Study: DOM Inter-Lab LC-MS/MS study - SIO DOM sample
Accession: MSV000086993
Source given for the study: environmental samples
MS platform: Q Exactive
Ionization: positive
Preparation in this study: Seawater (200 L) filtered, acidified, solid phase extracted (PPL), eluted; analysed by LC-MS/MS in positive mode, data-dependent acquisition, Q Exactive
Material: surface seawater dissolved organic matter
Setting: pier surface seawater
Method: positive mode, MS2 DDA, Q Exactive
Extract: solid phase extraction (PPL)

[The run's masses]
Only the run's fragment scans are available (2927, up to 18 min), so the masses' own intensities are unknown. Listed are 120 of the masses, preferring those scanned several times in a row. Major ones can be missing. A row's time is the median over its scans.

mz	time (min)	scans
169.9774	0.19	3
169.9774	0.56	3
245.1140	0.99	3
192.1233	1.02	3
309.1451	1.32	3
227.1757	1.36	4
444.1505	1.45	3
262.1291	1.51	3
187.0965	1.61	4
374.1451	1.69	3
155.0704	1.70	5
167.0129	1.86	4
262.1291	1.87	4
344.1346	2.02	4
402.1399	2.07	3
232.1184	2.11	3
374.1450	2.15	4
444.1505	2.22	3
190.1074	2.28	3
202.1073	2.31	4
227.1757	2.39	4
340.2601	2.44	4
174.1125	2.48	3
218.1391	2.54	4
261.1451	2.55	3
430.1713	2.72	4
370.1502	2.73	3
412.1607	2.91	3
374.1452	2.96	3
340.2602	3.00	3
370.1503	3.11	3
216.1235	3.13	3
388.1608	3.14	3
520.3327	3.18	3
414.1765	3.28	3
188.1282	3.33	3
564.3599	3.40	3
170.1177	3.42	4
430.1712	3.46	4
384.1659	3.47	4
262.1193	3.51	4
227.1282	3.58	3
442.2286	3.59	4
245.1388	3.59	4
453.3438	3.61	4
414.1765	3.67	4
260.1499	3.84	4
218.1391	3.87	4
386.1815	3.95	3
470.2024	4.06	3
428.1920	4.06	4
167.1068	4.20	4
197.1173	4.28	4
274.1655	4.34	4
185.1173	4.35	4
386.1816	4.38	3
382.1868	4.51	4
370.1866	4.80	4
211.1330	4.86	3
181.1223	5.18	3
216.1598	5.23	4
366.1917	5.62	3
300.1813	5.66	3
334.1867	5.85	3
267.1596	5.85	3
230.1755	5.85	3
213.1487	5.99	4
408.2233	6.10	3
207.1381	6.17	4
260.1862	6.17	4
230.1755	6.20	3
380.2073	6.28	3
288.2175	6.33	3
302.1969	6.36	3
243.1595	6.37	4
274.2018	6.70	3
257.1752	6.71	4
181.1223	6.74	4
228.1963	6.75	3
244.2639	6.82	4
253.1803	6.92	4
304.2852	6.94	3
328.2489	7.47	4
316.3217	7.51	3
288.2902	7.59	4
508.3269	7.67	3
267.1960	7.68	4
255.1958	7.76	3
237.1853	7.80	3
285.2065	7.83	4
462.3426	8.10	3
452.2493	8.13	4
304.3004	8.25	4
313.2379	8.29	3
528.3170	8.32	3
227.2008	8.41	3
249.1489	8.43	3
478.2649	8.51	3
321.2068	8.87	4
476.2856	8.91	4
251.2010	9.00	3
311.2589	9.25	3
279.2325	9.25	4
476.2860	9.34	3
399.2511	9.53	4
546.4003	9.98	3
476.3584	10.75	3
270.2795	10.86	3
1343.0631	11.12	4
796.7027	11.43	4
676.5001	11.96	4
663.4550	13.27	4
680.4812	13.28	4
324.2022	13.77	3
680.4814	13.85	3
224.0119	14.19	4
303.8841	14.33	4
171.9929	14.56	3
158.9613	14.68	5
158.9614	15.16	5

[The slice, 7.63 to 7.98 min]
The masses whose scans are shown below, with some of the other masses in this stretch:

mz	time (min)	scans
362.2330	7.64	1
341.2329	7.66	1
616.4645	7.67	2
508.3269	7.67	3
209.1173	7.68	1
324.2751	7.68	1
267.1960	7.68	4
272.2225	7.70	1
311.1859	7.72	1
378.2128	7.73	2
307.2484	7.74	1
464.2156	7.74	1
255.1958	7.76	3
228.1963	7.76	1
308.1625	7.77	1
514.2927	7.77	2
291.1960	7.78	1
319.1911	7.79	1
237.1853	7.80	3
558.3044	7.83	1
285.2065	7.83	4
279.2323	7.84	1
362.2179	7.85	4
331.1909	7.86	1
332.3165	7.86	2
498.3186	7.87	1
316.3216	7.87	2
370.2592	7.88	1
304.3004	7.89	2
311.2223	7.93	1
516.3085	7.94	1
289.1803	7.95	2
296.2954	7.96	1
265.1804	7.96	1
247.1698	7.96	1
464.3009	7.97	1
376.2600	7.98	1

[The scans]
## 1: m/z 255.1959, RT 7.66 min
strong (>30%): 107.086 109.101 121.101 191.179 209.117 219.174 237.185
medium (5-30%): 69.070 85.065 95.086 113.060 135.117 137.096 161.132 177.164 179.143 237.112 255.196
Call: Composition C15H27O3+; not identified further. (p = 1.00).
Peak formulas, by exact mass:
69.070 C5H9+
85.065 C5H9O+
95.086 C7H11+
107.086 C8H11+
109.101 C8H13+
113.060 C6H9O2+
135.117 C10H15+
137.096 C9H13O+
161.132 C12H17+
177.164 C13H21+
179.143 C12H19O+
191.179 C14H23+
219.174 C15H23O+
237.185 C15H25O2+
255.196 C15H27O3+ precursor

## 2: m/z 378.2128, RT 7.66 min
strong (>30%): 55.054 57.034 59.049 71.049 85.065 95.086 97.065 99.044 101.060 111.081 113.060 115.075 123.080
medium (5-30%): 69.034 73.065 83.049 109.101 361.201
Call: Composition C17H32NO8+; not identified further. (p = 0.91).
Peak formulas, by exact mass:
55.054 C4H7+
57.034 C3H5O+
59.049 C3H7O+
69.034 C4H5O+
71.049 C4H7O+
73.065 C4H9O+
83.049 C5H7O+
85.065 C5H9O+
95.086 C7H11+
97.065 C6H9O+
99.044 C5H7O2+
101.060 C5H9O2+
109.101 C8H13+
111.081 C7H11O+
113.060 C6H9O2+
115.075 C6H11O2+
Structure candidates for C17H28O8 [M+NH4]+, most likely first:
C(OCC(COCC1CO1)(COCC1CO1)COCC1CO1)C1CO1 (0.23)
not listed (0.77)

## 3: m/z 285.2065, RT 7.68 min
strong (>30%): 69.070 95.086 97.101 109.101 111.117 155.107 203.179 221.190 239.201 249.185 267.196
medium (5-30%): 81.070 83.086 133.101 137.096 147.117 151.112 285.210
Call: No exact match. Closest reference: Dodecanedioic acid, O=C(O)CCCCCCCCCCC(=O)O ([M+H]+ 231.1591), shifted by +54.0470 (+C4H6). Ion C16H29O4+, neutral C16H28O4. The formula is firmer than the structure.
Peak formulas, by exact mass:
69.070 C5H9+
81.070 C6H9+
83.086 C6H11+
95.086 C7H11+
97.101 C7H13+
109.101 C8H13+
111.117 C8H15+
133.101 C10H13+
137.096 C9H13O+
147.117 C11H15+
151.112 C10H15O+
155.107 C9H15O2+
203.179 C15H23+
221.190 C15H25O+
239.201 C15H27O2+
249.185 C16H25O2+
267.196 C16H27O3+
285.210 C16H29O4+ precursor

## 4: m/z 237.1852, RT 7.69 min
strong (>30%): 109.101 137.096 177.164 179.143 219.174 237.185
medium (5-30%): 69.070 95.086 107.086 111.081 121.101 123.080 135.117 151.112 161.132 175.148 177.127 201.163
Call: Composition C15H25O2+; not identified further. (p = 1.00).
Peak formulas, by exact mass:
69.070 C5H9+
95.086 C7H11+
107.086 C8H11+
109.101 C8H13+
111.081 C7H11O+
135.117 C10H15+
137.096 C9H13O+
151.112 C10H15O+
161.132 C12H17+
175.148 C13H19+
177.127 C12H17O+
177.164 C13H21+
179.143 C12H19O+
201.163 C15H21+
219.174 C15H23O+
237.185 C15H25O2+ precursor

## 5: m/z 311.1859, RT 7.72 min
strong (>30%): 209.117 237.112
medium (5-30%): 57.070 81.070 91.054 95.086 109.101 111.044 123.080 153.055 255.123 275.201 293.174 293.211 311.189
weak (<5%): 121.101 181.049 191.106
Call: Composition C17H27O5+; not identified further. (p = 0.99).
Peak formulas, by exact mass:
57.070 C4H9+
81.070 C6H9+
91.054 C7H7+
95.086 C7H11+
109.101 C8H13+
111.044 C6H7O2+
153.055 C8H9O3+
181.049 C9H9O4+
191.106 C12H15O2+
209.117 C12H17O3+
237.112 C13H17O4+
255.123 C13H19O5+
293.174 C17H25O4+
311.189 C17H27O5+ precursor

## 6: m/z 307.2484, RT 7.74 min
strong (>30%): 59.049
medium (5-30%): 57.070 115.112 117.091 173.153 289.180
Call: Ion C16H35O5+, likely [M+H]+ of C16H34O5; structure open. (p = 0.96). Class: Organooxygen compounds.
Peak formulas, by exact mass:
57.070 C4H9+
59.049 C3H7O+
115.112 C7H15O+
117.091 C6H13O2+
173.153 C10H21O2+

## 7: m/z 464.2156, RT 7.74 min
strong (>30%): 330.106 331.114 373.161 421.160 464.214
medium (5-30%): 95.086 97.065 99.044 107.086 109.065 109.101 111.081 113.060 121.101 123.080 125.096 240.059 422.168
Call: Precursor loses C3H6 to 422.168. Small ions: 125.096 C8H13O+, 113.060 C6H9O2+, 111.081 C7H11O+, 109.101 C8H13+, 109.065 C7H9O+, 107.086 C8H11+, 99.044 C5H7O2+, 97.065 C6H9O+, 95.086 C7H11+. No confident formula. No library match.

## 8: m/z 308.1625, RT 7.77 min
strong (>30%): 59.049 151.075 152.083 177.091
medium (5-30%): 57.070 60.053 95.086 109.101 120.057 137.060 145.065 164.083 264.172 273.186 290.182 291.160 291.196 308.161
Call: Precursor loses CO2 to 264.172. Small ions: 109.101 C8H13+, 95.086 C7H11+, 59.049 C3H7O+, 57.070 C4H9+. Formula candidates: C13H27NO5P+, score 0.14. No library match.

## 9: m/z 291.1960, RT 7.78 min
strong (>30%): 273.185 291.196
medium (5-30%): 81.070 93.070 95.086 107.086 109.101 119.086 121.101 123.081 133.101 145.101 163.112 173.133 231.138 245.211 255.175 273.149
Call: Composition C18H27O3+; not identified further. (p = 0.99).
Peak formulas, by exact mass:
81.070 C6H9+
93.070 C7H9+
95.086 C7H11+
107.086 C8H11+
109.101 C8H13+
119.086 C9H11+
133.101 C10H13+
145.101 C11H13+
163.112 C11H15O+
173.133 C13H17+
231.138 C15H19O2+
255.175 C18H23O+
273.185 C18H25O2+
291.196 C18H27O3+ precursor

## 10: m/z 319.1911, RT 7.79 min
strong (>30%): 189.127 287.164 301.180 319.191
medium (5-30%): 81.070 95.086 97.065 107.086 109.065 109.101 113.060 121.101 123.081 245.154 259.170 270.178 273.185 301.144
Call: Composition C19H27O4+; not identified further. (p = 0.99).
Peak formulas, by exact mass:
81.070 C6H9+
95.086 C7H11+
97.065 C6H9O+
107.086 C8H11+
109.065 C7H9O+
109.101 C8H13+
113.060 C6H9O2+
189.127 C13H17O+
245.154 C16H21O2+
259.170 C17H23O2+
273.185 C18H25O2+
287.164 C18H23O3+
301.180 C19H25O3+
319.191 C19H27O4+ precursor

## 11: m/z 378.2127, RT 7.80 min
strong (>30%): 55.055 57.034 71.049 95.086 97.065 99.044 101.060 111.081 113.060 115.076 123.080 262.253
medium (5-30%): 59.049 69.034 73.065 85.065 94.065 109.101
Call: Tentative composition C17H32NO8+. (p = 0.77).
Peak formulas, by exact mass:
55.055 C4H7+
57.034 C3H5O+
59.049 C3H7O+
69.034 C4H5O+
71.049 C4H7O+
73.065 C4H9O+
85.065 C5H9O+
95.086 C7H11+
97.065 C6H9O+
99.044 C5H7O2+
101.060 C5H9O2+
109.101 C8H13+
111.081 C7H11O+
113.060 C6H9O2+
115.076 C6H11O2+

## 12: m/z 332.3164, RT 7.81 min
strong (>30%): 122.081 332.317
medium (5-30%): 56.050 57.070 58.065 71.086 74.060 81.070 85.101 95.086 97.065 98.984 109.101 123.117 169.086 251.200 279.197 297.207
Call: Tentative composition C19H42NO3+. (p = 0.57).
Peak formulas, by exact mass:
56.050 C3H6N+
57.070 C4H9+
58.065 C3H8N+
71.086 C5H11+
74.060 C3H8NO+
81.070 C6H9+
85.101 C6H13+
95.086 C7H11+
97.065 C6H9O+
109.101 C8H13+
122.081 C4H12NO3+
123.117 C9H15+
332.317 C19H42NO3+ precursor

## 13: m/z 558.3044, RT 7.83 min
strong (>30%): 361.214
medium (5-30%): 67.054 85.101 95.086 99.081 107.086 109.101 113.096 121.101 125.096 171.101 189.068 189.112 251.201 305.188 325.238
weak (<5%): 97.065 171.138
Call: Small ions: 125.096 C8H13O+, 113.096 C7H13O+, 109.101 C8H13+, 107.086 C8H11+, 99.081 C6H11O+, 95.086 C7H11+, 85.101 C6H13+, 67.054 C5H7+. Formula candidates: C24H49NO11P+, score 0.39; C29H45NNaO8+, score 0.11. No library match.

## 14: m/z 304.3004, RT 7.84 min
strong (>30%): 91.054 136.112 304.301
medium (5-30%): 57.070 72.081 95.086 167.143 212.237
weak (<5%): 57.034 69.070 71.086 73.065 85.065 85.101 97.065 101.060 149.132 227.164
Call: Tentative composition C21H38N+. (p = 0.84).
Peak formulas, by exact mass:
57.070 C4H9+
69.070 C5H9+
71.086 C5H11+
72.081 C4H10N+
85.101 C6H13+
91.054 C7H7+
95.086 C7H11+
136.112 C9H14N+
149.132 C11H17+
212.237 C14H30N+
304.301 C21H38N+ precursor

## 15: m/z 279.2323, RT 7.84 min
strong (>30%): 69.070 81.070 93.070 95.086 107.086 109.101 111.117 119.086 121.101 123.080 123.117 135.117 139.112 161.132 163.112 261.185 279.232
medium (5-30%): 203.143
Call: Composition C18H31O2+; not identified further. (p = 1.00).
Peak formulas, by exact mass:
69.070 C5H9+
81.070 C6H9+
93.070 C7H9+
95.086 C7H11+
107.086 C8H11+
109.101 C8H13+
111.117 C8H15+
119.086 C9H11+
123.117 C9H15+
135.117 C10H15+
139.112 C9H15O+
161.132 C12H17+
163.112 C11H15O+
279.232 C18H31O2+ precursor

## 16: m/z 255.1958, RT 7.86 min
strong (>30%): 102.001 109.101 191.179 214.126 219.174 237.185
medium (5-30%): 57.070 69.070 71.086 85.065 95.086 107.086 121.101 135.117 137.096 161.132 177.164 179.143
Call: Ion C15H27O3+, likely [M+H]+ of C15H26O3; structure open. (p = 0.81).
Peak formulas, by exact mass:
57.070 C4H9+
69.070 C5H9+
71.086 C5H11+
85.065 C5H9O+
95.086 C7H11+
107.086 C8H11+
109.101 C8H13+
135.117 C10H15+
137.096 C9H13O+
161.132 C12H17+
177.164 C13H21+
179.143 C12H19O+
191.179 C14H23+
219.174 C15H23O+
237.185 C15H25O2+

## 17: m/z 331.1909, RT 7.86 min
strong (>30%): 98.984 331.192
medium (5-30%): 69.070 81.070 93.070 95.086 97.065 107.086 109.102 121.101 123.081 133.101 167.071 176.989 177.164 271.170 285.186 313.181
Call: Composition C20H27O4+; not identified further. (p = 0.99).
Peak formulas, by exact mass:
69.070 C5H9+
81.070 C6H9+
93.070 C7H9+
95.086 C7H11+
97.065 C6H9O+
107.086 C8H11+
109.102 C8H13+
133.101 C10H13+
167.071 C9H11O3+
177.164 C13H21+
271.170 C18H23O2+
285.186 C19H25O2+
313.181 C20H25O3+
331.192 C20H27O4+ precursor

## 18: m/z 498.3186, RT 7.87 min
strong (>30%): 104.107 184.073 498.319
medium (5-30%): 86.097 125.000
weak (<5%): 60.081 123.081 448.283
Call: Tentatively the lipid LPC 15:0;O (C23H48NO8P, [M+H]+). (p = 0.85).
Peak formulas, by exact mass:
60.081 C3H10N+
86.097 C5H12N+
104.107 C5H14NO+
125.000 C2H6O4P+
184.073 C5H15NO4P+
448.283 C22H43NO6P+
498.319 C23H49NO8P+ precursor

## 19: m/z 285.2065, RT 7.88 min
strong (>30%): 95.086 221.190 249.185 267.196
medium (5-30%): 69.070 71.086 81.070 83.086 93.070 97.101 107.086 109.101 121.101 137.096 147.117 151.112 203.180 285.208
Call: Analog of Nephromopsic acid (CCCCCCCCCCCCCC1OC(=O)C(C)C1C(=O)O); mass difference -42.0470, -C3H6. Likely C16H28O4, observed as [M+H]+. The link is tentative.
Peak formulas, by exact mass:
69.070 C5H9+
71.086 C5H11+
81.070 C6H9+
83.086 C6H11+
93.070 C7H9+
95.086 C7H11+
97.101 C7H13+
107.086 C8H11+
109.101 C8H13+
137.096 C9H13O+
147.117 C11H15+
203.180 C15H23+
221.190 C15H25O+
249.185 C16H25O2+
267.196 C16H27O3+
285.208 C16H29O4+ precursor

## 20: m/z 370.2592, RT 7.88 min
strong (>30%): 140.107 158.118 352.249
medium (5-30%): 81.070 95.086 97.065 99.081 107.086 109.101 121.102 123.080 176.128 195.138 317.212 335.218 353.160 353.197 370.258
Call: Composition C20H36NO5+; not identified further. (p = 1.00).
Peak formulas, by exact mass:
81.070 C6H9+
95.086 C7H11+
97.065 C6H9O+
99.081 C6H11O+
107.086 C8H11+
109.101 C8H13+
140.107 C8H14NO+
158.118 C8H16NO2+
176.128 C8H18NO3+
195.138 C12H19O2+
317.212 C20H29O3+
352.249 C20H34NO4+
370.258 C20H36NO5+ precursor

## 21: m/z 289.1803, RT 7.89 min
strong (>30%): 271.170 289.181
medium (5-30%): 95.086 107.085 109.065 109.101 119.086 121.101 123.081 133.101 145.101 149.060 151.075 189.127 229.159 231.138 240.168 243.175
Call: Composition C18H25O3+; not identified further. (p = 0.99).
Peak formulas, by exact mass:
95.086 C7H11+
107.085 C8H11+
109.065 C7H9O+
109.101 C8H13+
119.086 C9H11+
133.101 C10H13+
145.101 C11H13+
149.060 C9H9O2+
151.075 C9H11O2+
189.127 C13H17O+
229.159 C16H21O+
231.138 C15H19O2+
243.175 C17H23O+
271.170 C18H23O2+
289.181 C18H25O3+ precursor

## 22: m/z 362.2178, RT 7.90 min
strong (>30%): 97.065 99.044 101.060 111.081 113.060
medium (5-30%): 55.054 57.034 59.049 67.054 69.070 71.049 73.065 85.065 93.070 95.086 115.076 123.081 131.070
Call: Ion C17H32NO7+, likely [M+NH4]+ of C17H28O7; structure open. (p = 0.74).
Peak formulas, by exact mass:
55.054 C4H7+
57.034 C3H5O+
59.049 C3H7O+
67.054 C5H7+
69.070 C5H9+
71.049 C4H7O+
73.065 C4H9O+
85.065 C5H9O+
93.070 C7H9+
95.086 C7H11+
97.065 C6H9O+
99.044 C5H7O2+
101.060 C5H9O2+
111.081 C7H11O+
113.060 C6H9O2+
115.076 C6H11O2+
131.070 C6H11O3+

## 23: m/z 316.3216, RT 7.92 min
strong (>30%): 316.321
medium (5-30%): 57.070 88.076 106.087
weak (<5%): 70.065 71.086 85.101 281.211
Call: Composition C19H42NO2+; not identified further. (p = 1.00).
Peak formulas, by exact mass:
57.070 C4H9+
71.086 C5H11+
85.101 C6H13+
316.321 C19H42NO2+ precursor

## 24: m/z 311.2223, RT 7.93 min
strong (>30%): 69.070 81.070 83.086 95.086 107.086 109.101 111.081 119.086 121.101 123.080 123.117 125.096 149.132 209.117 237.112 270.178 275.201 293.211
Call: Composition C18H31O4+; not identified further. (p = 0.99).
Peak formulas, by exact mass:
69.070 C5H9+
81.070 C6H9+
83.086 C6H11+
95.086 C7H11+
107.086 C8H11+
109.101 C8H13+
111.081 C7H11O+
119.086 C9H11+
123.117 C9H15+
125.096 C8H13O+
149.132 C11H17+
209.117 C12H17O3+
275.201 C18H27O2+
293.211 C18H29O3+

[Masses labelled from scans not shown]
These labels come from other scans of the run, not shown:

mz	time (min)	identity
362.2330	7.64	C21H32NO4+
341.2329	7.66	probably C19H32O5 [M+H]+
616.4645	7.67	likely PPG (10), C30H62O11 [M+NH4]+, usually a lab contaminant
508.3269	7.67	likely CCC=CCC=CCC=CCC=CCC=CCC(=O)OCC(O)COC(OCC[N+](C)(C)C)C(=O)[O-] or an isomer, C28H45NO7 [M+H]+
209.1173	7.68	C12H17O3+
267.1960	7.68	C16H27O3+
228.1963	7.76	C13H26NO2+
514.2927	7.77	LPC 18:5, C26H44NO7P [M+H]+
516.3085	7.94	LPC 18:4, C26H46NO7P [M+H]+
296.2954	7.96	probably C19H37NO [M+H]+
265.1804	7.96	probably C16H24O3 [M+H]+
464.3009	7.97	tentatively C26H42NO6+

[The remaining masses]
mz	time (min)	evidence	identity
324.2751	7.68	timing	probably [M+NH4]+ of the molecule that gives 307.2484 (C16H34O5)
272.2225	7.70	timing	probably [M+NH4]+ of the molecule that gives 255.1958 (C15H26O3)
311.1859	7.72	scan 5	C17H27O5+
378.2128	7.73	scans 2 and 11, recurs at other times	C17H32NO8+ (perhaps background, or a peak's tail)
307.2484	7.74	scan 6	probably C16H34O5 [M+H]+
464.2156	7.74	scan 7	no label
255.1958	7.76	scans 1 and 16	probably C15H26O3 [M+H]+
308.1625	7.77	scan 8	no label
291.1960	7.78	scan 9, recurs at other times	C18H27O3+ (perhaps background, or a peak's tail)
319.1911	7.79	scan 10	C19H27O4+
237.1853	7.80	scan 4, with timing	probably [M+H-H2O]+ of the molecule that gives 255.1958 (C15H26O3)
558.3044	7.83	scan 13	no label
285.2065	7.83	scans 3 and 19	probably C16H28O4 [M+H]+
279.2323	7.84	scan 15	C18H31O2+
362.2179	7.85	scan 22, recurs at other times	probably C17H28O7 [M+NH4]+ (perhaps background, or a peak's tail)
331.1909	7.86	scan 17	C20H27O4+
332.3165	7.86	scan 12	tentatively C19H42NO3+
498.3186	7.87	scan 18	tentatively LPC 15:0;O, C23H48NO8P [M+H]+
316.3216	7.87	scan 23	C19H42NO2+
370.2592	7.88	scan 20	C20H36NO5+
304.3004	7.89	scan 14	tentatively C21H38N+
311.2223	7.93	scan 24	C18H31O4+
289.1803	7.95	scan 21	C18H25O3+
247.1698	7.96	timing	probably [M+H-H2O]+ of the molecule that gives 265.1804 (C16H24O3)
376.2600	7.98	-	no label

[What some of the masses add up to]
- At 7.74 min, 2 masses probably come from one molecule, C16H34O5: 307.2484 [M+H]+ and 324.2751 [M+NH4]+.
- At 7.76 min, 3 masses probably come from one molecule, C15H26O3: 255.1958 [M+H]+, 272.2225 [M+NH4]+ and 237.1853 [M+H-H2O]+.
- At 7.96 min, 2 masses probably come from one molecule, C16H24O3: 265.1804 [M+H]+ and 247.1698 [M+H-H2O]+.